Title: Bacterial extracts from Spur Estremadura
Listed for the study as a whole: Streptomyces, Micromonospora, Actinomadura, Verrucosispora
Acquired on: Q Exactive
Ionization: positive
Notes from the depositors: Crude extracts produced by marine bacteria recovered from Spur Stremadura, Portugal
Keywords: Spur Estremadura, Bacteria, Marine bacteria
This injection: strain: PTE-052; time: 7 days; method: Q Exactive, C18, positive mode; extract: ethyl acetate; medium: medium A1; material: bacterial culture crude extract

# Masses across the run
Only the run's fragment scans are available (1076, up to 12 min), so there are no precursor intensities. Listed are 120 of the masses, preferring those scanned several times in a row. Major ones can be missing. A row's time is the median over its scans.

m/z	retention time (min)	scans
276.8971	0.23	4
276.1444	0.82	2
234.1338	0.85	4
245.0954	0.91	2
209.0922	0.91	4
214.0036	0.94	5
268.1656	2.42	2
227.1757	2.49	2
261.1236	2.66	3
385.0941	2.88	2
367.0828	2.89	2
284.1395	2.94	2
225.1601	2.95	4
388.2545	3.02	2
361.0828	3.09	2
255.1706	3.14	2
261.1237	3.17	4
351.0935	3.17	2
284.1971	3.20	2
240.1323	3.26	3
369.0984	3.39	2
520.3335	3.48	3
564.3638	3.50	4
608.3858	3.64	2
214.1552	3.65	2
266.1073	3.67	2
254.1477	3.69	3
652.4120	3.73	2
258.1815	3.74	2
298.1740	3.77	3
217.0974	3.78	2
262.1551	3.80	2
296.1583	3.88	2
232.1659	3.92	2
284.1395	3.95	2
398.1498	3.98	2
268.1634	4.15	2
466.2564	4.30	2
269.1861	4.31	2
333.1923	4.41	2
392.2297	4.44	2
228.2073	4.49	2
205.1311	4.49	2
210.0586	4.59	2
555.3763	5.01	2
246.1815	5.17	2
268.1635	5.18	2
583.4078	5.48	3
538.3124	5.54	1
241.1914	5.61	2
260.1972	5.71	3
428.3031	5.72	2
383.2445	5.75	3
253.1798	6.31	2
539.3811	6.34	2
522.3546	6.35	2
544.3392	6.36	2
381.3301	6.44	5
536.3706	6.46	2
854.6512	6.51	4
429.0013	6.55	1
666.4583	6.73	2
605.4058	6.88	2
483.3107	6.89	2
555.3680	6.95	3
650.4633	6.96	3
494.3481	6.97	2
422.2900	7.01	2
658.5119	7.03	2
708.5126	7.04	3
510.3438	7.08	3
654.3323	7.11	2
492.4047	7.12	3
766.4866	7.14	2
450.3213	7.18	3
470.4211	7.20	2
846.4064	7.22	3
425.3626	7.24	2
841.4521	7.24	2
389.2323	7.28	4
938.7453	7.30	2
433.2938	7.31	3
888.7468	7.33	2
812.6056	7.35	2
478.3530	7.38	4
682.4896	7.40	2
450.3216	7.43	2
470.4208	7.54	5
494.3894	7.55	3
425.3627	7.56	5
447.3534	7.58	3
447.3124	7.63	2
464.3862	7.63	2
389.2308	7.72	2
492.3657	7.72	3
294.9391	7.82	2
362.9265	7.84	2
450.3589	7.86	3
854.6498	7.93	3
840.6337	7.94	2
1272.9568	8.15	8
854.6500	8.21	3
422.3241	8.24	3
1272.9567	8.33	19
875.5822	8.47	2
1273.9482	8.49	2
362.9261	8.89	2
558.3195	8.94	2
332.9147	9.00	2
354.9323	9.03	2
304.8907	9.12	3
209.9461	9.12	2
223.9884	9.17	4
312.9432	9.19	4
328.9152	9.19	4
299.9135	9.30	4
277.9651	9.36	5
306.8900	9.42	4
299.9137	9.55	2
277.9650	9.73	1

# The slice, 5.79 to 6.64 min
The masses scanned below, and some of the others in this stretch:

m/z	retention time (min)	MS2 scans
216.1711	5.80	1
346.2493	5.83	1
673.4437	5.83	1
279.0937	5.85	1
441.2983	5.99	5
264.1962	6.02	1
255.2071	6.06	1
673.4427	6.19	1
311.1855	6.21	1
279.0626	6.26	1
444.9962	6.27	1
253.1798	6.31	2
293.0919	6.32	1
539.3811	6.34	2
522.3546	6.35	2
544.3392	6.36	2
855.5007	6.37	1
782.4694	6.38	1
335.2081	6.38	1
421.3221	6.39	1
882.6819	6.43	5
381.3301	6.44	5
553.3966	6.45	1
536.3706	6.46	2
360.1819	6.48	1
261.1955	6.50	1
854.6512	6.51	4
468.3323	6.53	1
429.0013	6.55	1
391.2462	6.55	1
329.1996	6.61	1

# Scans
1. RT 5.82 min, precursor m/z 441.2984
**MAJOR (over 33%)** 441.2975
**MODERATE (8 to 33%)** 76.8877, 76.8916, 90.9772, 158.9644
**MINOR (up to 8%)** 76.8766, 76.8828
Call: Best ion formula, uncertain: C26H42NaO4+.

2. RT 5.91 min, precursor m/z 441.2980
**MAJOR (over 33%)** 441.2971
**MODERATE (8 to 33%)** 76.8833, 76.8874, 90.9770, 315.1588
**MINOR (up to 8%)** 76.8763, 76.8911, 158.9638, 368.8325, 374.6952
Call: Best ion formula, uncertain: C26H42NaO4+.

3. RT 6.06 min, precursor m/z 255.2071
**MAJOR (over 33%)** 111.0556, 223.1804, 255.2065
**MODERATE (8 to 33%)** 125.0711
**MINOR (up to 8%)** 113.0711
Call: Best ion formula, uncertain: C14H27N2O2+.
Peak assignments:
- 111.0556 C5H7N2O+ (loss of C9H20O)
- 113.0711 C5H9N2O+ (loss of C9H18O)
- 125.0711 C6H9N2O+ (loss of C8H18O)
- 223.1804 C13H23N2O+ (loss of CH4O)
- 255.2065 C14H27N2O2+ (precursor)

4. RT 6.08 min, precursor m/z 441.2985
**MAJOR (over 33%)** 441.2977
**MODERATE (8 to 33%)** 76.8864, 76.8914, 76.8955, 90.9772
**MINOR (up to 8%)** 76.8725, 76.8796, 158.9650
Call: Best ion formula, uncertain: C26H42NaO4+.

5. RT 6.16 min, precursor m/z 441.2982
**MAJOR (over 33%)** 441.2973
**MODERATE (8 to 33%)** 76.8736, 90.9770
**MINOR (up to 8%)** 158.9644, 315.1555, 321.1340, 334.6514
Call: Best ion formula, uncertain: C26H42NaO4+. A better scan would help confirm this.

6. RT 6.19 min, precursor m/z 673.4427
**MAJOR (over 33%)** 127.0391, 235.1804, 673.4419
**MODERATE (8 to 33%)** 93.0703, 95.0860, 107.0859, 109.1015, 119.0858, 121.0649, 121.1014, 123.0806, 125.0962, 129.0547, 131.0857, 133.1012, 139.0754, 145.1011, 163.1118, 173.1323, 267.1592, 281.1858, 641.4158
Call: Precursor loses CH4O to 641.4158. Small ions: 173.1323 C13H17+, 145.1011 C11H13+, 133.1012 C10H13+, 131.0857 C10H11+, 129.0547 C6H9O3+, 127.0391 C6H7O3+, 125.0962 C8H13O+, 123.0806 C8H11O+, 121.1014 C9H13+, 121.0649 C8H9O+, 119.0858 C9H11+, 109.1015 C8H13+, 107.0859 C8H11+, 95.0860 C7H11+, 93.0703 C7H9+. Tentative formulas, best first: C38H61N2O8+ 0.30. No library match.

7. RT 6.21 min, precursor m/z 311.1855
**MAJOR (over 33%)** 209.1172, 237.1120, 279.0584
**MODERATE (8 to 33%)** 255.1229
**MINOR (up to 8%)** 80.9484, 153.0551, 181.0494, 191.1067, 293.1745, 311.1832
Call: Ion C17H27O5+, likely [M+H]+ of C17H26O5; structure open.
Peak assignments:
- 153.0551 C8H9O3+ (loss of C9H18O2)
- 191.1067 C12H15O2+ (loss of C5H12O3)
- 209.1172 C12H17O3+ (loss of C5H10O2)
- 237.1120 C13H17O4+ (loss of C4H10O)
- 255.1229 C13H19O5+ (loss of C4H8)
- 293.1745 C17H25O4+ (loss of H2O)
- 311.1832 C17H27O5+ (precursor)

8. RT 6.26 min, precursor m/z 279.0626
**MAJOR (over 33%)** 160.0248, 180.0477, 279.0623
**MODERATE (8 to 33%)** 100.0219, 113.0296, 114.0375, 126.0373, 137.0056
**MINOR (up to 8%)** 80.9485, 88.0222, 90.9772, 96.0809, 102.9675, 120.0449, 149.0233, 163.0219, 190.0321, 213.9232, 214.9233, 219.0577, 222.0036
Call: Best ion formula, uncertain: C13H15N2OS2+.
Peak assignments:
- 100.0219 C4H6NS+ (loss of C9H9NOS)
- 114.0375 C5H8NS+ (loss of C8H7NOS)
- 120.0449 C7H6NO+ (loss of C6H9NS2)
- 126.0373 C6H8NS+ (loss of C7H7NOS)
- 137.0056 C7H5OS+ (loss of C6H10N2S)
- 160.0248 C6H10NS2+ (loss of C7H5NO)
- 180.0477 C9H10NOS+ (loss of C4H5NS)
- 190.0321 C10H8NOS+ (loss of C3H7NS)
- 222.0036 C10H8NOS2+ (loss of C3H7N)
- 279.0623 C13H15N2OS2+ (precursor)

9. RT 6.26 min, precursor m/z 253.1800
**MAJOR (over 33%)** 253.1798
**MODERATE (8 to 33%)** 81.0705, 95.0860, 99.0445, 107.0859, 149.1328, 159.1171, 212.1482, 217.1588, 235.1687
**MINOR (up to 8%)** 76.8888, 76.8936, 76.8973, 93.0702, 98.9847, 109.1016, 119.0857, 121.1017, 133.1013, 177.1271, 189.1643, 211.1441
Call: Precursor loses H2O to 235.1687, 2 H2O to 217.1588, CH2O2 + H2O to 189.1643. Small ions: 149.1328 C11H17+, 133.1013 C10H13+, 121.1017 C9H13+, 119.0857 C9H11+, 109.1016 C8H13+, 107.0859 C8H11+, 99.0445 C5H7O2+, 95.0860 C7H11+, 93.0702 C7H9+, 81.0705 C6H9+. Formula: undetermined. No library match.

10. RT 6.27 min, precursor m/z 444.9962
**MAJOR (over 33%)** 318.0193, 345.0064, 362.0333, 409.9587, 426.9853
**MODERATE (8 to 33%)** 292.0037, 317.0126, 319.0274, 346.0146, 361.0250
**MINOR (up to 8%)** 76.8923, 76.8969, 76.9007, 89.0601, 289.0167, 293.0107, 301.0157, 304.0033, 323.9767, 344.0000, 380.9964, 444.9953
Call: Precursor loses H2O to 426.9853, H2O + NH3 to 409.9587. Formula: undetermined. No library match.

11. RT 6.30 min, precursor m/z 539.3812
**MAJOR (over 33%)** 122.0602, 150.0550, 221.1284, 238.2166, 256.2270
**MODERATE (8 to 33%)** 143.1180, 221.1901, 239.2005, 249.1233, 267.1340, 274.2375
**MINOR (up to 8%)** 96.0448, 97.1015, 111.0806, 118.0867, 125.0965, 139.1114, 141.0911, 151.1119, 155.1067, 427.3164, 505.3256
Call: Small ions: 143.1180 C7H15N2O+, 125.0965 C8H13O+, 122.0602 C7H8NO+, 118.0867 C5H12NO2+, 96.0448 C5H6NO+. Tentative formulas, best first: C26H56N2O7P+ 0.24. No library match.

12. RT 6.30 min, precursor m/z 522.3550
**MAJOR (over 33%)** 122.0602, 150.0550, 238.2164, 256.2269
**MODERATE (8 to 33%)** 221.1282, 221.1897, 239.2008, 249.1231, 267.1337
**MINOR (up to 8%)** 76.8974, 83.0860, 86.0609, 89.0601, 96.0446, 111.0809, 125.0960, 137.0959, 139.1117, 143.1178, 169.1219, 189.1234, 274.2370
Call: Small ions: 122.0602 C7H8NO+, 96.0446 C5H6NO+. Formula: undetermined. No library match.

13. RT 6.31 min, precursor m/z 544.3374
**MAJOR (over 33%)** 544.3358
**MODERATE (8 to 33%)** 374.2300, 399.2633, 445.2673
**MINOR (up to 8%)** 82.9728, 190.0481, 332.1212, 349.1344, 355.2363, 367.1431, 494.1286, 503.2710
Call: Tentative formulas, best first: C26H52NNaO7P+ 0.64. Top candidate: [M+Na]+ of C26H52NO7P. If C26H52NNaO7P+: assigned ions: 445.2673 C21H43NaO6P+, 399.2633 C20H41NaO4P+, 374.2300 C15H37NO7P+, 355.2363 C18H37NaO3P+. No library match.

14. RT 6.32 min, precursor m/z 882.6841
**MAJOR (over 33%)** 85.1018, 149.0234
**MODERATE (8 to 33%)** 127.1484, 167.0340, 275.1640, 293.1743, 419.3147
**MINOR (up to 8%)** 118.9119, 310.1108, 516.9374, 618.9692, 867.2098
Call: Small ions: 127.1484 C9H19+, 85.1018 C6H13+. Formula: undetermined. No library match.

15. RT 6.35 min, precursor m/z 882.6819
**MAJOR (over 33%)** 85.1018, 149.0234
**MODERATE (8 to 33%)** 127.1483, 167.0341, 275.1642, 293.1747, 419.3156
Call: Small ions: 127.1483 C9H19+, 85.1018 C6H13+. Formula: undetermined. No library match.

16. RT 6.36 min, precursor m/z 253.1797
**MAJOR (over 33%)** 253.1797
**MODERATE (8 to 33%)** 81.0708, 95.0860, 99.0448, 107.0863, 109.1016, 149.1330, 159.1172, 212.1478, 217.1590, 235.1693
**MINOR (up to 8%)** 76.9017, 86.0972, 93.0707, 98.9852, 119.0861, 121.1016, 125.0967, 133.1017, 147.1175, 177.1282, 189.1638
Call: Precursor loses H2O to 235.1693, 2 H2O to 217.1590, CH2O2 + H2O to 189.1638. Small ions: 149.1330 C11H17+, 147.1175 C11H15+, 133.1017 C10H13+, 125.0967 C8H13O+, 121.1016 C9H13+, 119.0861 C9H11+, 109.1016 C8H13+, 107.0863 C8H11+, 99.0448 C5H7O2+, 95.0860 C7H11+, 93.0707 C7H9+, 86.0972 C5H12N+, 81.0708 C6H9+. Formula: undetermined. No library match.

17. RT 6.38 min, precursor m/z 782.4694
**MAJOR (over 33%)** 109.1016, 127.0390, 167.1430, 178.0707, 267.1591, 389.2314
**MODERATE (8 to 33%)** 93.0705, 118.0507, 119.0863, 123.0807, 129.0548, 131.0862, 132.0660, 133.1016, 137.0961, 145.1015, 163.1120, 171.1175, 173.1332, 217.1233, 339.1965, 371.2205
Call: Best ion formula, uncertain: C41H68NO13+.
Peak assignments:
- 93.0705 C7H9+
- 109.1016 C8H13+
- 119.0863 C9H11+
- 123.0807 C8H11O+
- 127.0390 C6H7O3+
- 129.0548 C6H9O3+
- 131.0862 C10H11+
- 133.1016 C10H13+
- 137.0961 C9H13O+
- 145.1015 C11H13+
- 163.1120 C11H15O+
- 167.1430 C11H19O+
- 171.1175 C13H15+
- 173.1332 C13H17+
- 178.0707 C6H12NO5+
- 217.1233 C14H17O2+
- 267.1591 C15H23O4+
- 339.1965 C22H27O3+
- 371.2205 C23H31O4+
- 389.2314 C23H33O5+

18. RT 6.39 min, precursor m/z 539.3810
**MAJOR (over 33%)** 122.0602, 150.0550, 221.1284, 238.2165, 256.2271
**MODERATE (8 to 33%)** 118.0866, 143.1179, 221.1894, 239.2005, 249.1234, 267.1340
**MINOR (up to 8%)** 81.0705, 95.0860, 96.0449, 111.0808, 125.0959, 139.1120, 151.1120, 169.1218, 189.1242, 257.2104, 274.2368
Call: Small ions: 122.0602 C7H8NO+, 118.0866 C5H12NO2+, 96.0449 C5H6NO+. Tentative formulas, best first: C26H56N2O7P+ 0.27. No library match.

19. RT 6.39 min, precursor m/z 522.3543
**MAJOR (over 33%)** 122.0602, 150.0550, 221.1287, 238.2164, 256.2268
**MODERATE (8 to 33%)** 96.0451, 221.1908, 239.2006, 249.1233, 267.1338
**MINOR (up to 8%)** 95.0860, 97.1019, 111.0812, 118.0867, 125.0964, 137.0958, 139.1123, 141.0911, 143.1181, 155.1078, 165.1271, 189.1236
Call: Small ions: 143.1181 C7H15N2O+, 122.0602 C7H8NO+, 118.0867 C5H12NO2+, 111.0812 C7H11O+, 96.0451 C5H6NO+. Formula: undetermined. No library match.

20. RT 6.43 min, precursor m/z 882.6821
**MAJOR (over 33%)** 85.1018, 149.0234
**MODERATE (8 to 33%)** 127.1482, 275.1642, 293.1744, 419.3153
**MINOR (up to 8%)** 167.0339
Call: Small ions: 127.1482 C9H19+, 85.1018 C6H13+. Formula: undetermined. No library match.

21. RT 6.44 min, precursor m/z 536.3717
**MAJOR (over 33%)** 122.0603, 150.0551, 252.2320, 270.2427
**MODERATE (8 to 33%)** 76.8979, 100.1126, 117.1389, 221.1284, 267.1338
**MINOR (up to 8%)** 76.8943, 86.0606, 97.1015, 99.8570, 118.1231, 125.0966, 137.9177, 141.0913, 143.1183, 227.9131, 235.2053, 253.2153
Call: Small ions: 125.0966 C8H13O+, 122.0603 C7H8NO+, 118.1231 C6H16NO+, 117.1389 C6H17N2+, 100.1126 C6H14N+. Formula: undetermined. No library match.

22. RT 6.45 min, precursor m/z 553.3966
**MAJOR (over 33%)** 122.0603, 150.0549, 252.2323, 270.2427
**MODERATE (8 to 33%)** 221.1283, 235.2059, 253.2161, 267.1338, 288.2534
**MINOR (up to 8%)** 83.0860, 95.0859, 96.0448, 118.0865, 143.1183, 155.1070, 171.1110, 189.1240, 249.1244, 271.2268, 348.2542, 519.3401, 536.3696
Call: Small ions: 143.1183 C7H15N2O+, 122.0603 C7H8NO+, 118.0865 C5H12NO2+, 96.0448 C5H6NO+. Tentative formulas, best first: C27H58N2O7P+ 0.29. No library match.

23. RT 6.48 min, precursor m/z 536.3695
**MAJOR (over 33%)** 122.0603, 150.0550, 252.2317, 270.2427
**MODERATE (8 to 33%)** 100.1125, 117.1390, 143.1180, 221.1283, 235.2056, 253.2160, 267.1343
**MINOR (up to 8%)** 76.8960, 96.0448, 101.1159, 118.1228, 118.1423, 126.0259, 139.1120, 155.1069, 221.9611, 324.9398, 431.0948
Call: Small ions: 155.1069 C9H15O2+, 143.1180 C7H15N2O+, 139.1120 C9H15O+, 122.0603 C7H8NO+, 117.1390 C6H17N2+, 100.1125 C6H14N+, 96.0448 C5H6NO+. Formula: undetermined. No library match.

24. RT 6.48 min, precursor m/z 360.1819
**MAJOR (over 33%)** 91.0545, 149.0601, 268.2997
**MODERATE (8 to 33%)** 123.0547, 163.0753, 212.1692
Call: Best ion formula, uncertain: C20H26NO5+. A better scan would help confirm this.
Peak assignments:
- 91.0545 C7H7+
- 149.0601 C9H9O2+
- 163.0753 C10H11O2+ (loss of C10H15NO3)

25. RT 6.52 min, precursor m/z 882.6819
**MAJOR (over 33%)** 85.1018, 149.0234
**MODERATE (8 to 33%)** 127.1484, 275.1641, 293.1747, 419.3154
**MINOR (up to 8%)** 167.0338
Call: Small ions: 127.1484 C9H19+, 85.1018 C6H13+. Formula: undetermined. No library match.

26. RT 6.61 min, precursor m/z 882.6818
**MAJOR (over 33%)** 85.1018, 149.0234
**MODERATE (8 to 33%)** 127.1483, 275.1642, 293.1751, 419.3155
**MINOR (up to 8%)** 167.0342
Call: Small ions: 127.1483 C9H19+, 85.1018 C6H13+. Formula: undetermined. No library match.

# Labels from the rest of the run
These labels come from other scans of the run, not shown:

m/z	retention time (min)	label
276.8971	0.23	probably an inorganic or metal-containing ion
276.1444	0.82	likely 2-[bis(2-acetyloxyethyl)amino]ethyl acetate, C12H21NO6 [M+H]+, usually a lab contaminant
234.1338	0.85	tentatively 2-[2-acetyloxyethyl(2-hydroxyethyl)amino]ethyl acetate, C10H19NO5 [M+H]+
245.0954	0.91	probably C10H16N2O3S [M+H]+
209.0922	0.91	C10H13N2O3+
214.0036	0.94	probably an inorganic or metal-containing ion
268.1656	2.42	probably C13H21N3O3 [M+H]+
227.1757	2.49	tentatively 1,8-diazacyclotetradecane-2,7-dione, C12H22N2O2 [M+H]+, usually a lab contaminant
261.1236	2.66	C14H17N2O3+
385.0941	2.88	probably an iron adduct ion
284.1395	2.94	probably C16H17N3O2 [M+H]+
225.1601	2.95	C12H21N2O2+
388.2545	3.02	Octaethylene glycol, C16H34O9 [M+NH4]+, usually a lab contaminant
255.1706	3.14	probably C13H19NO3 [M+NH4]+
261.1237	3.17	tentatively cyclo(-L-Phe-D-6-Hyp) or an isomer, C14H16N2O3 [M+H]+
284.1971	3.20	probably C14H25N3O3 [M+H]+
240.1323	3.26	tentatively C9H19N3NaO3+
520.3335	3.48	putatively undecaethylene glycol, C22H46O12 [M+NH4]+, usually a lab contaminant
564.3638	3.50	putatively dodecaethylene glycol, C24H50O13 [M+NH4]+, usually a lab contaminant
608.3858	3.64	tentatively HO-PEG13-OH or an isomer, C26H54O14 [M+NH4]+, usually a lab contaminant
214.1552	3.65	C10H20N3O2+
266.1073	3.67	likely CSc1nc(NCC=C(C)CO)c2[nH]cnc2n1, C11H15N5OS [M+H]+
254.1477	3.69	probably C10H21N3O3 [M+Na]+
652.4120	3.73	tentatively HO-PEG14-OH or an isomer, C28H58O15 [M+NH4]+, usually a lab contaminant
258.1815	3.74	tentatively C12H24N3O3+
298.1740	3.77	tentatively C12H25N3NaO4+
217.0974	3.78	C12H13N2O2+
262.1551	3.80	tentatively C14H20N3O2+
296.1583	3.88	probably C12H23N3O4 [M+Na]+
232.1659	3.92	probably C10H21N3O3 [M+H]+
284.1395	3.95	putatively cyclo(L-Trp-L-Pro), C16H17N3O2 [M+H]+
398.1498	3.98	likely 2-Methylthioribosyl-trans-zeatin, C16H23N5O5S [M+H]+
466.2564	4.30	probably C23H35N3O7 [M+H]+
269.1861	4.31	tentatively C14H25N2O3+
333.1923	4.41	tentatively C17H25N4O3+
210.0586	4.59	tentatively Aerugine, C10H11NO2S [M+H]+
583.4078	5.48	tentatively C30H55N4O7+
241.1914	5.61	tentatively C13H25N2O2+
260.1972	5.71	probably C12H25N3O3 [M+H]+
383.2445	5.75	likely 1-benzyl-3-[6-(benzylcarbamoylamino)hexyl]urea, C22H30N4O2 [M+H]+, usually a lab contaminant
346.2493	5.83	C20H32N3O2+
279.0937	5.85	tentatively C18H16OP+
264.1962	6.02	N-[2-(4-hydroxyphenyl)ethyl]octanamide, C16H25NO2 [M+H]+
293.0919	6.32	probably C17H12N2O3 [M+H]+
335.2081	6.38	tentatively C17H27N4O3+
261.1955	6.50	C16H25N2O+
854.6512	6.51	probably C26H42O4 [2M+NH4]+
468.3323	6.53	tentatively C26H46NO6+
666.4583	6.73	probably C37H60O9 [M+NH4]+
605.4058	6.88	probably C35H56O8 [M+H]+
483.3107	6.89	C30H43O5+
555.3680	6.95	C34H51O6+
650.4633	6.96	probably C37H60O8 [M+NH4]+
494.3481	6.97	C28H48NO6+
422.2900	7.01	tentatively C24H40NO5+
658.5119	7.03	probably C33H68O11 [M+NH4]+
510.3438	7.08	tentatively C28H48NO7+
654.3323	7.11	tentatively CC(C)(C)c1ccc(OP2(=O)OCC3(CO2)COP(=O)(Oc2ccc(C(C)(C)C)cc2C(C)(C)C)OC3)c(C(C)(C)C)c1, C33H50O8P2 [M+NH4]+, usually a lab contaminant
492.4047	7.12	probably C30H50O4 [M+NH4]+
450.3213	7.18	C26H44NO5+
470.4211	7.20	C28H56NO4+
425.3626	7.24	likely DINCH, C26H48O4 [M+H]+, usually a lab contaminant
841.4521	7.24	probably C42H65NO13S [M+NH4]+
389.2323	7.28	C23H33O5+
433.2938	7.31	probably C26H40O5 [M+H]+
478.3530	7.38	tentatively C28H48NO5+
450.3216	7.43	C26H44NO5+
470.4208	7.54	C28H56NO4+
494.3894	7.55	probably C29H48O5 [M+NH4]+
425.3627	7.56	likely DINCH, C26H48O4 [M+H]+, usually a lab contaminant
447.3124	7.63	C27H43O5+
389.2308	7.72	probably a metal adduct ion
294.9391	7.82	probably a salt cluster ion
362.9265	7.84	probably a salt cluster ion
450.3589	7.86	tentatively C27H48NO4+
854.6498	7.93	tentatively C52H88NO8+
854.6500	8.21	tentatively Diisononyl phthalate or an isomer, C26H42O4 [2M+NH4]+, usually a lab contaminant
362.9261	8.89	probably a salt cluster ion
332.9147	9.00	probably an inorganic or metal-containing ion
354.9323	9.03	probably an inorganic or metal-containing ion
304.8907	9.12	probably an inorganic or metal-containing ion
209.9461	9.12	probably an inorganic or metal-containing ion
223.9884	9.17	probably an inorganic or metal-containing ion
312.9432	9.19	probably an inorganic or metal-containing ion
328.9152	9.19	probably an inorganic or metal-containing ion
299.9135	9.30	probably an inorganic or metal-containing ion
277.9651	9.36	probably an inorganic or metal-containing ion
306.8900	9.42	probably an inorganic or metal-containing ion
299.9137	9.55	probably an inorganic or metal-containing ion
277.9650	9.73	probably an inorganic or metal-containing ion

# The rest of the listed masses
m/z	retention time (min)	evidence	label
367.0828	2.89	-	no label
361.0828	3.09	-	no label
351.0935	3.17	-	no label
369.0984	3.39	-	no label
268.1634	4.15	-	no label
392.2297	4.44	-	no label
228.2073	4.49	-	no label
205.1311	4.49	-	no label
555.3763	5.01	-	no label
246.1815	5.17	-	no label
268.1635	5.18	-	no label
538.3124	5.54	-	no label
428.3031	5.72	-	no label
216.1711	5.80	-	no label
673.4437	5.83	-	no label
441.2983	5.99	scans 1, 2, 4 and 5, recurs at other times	tentatively C26H42NaO4+ (perhaps background, or a peak's tail)
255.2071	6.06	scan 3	tentatively C14H27N2O2+
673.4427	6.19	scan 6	no label
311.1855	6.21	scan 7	probably C17H26O5 [M+H]+
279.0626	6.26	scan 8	tentatively C13H15N2OS2+
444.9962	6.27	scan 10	no label
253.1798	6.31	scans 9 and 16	no label
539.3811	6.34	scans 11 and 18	no label
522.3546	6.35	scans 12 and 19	no label
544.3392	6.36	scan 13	no label
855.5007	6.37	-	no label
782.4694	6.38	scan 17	tentatively C41H68NO13+
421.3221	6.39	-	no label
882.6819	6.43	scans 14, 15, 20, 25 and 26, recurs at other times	no label (perhaps background, or a peak's tail)
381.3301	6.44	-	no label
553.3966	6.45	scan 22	no label
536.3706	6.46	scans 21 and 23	no label
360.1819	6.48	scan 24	tentatively C20H26NO5+
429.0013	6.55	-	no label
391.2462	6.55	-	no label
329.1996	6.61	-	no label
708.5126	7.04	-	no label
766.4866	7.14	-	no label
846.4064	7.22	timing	probably [M+Na]+ of the molecule that gives 841.4521 (C42H65NO13S)
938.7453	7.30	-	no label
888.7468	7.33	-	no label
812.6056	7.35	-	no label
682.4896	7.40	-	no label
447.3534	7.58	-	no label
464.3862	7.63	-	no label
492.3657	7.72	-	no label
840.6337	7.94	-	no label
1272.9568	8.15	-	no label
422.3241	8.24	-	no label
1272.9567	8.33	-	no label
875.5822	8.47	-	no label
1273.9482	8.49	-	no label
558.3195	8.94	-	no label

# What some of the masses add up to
- At 7.24 min, 2 masses probably come from one molecule, C42H65NO13S: 841.4521 [M+NH4]+ and 846.4064 [M+Na]+.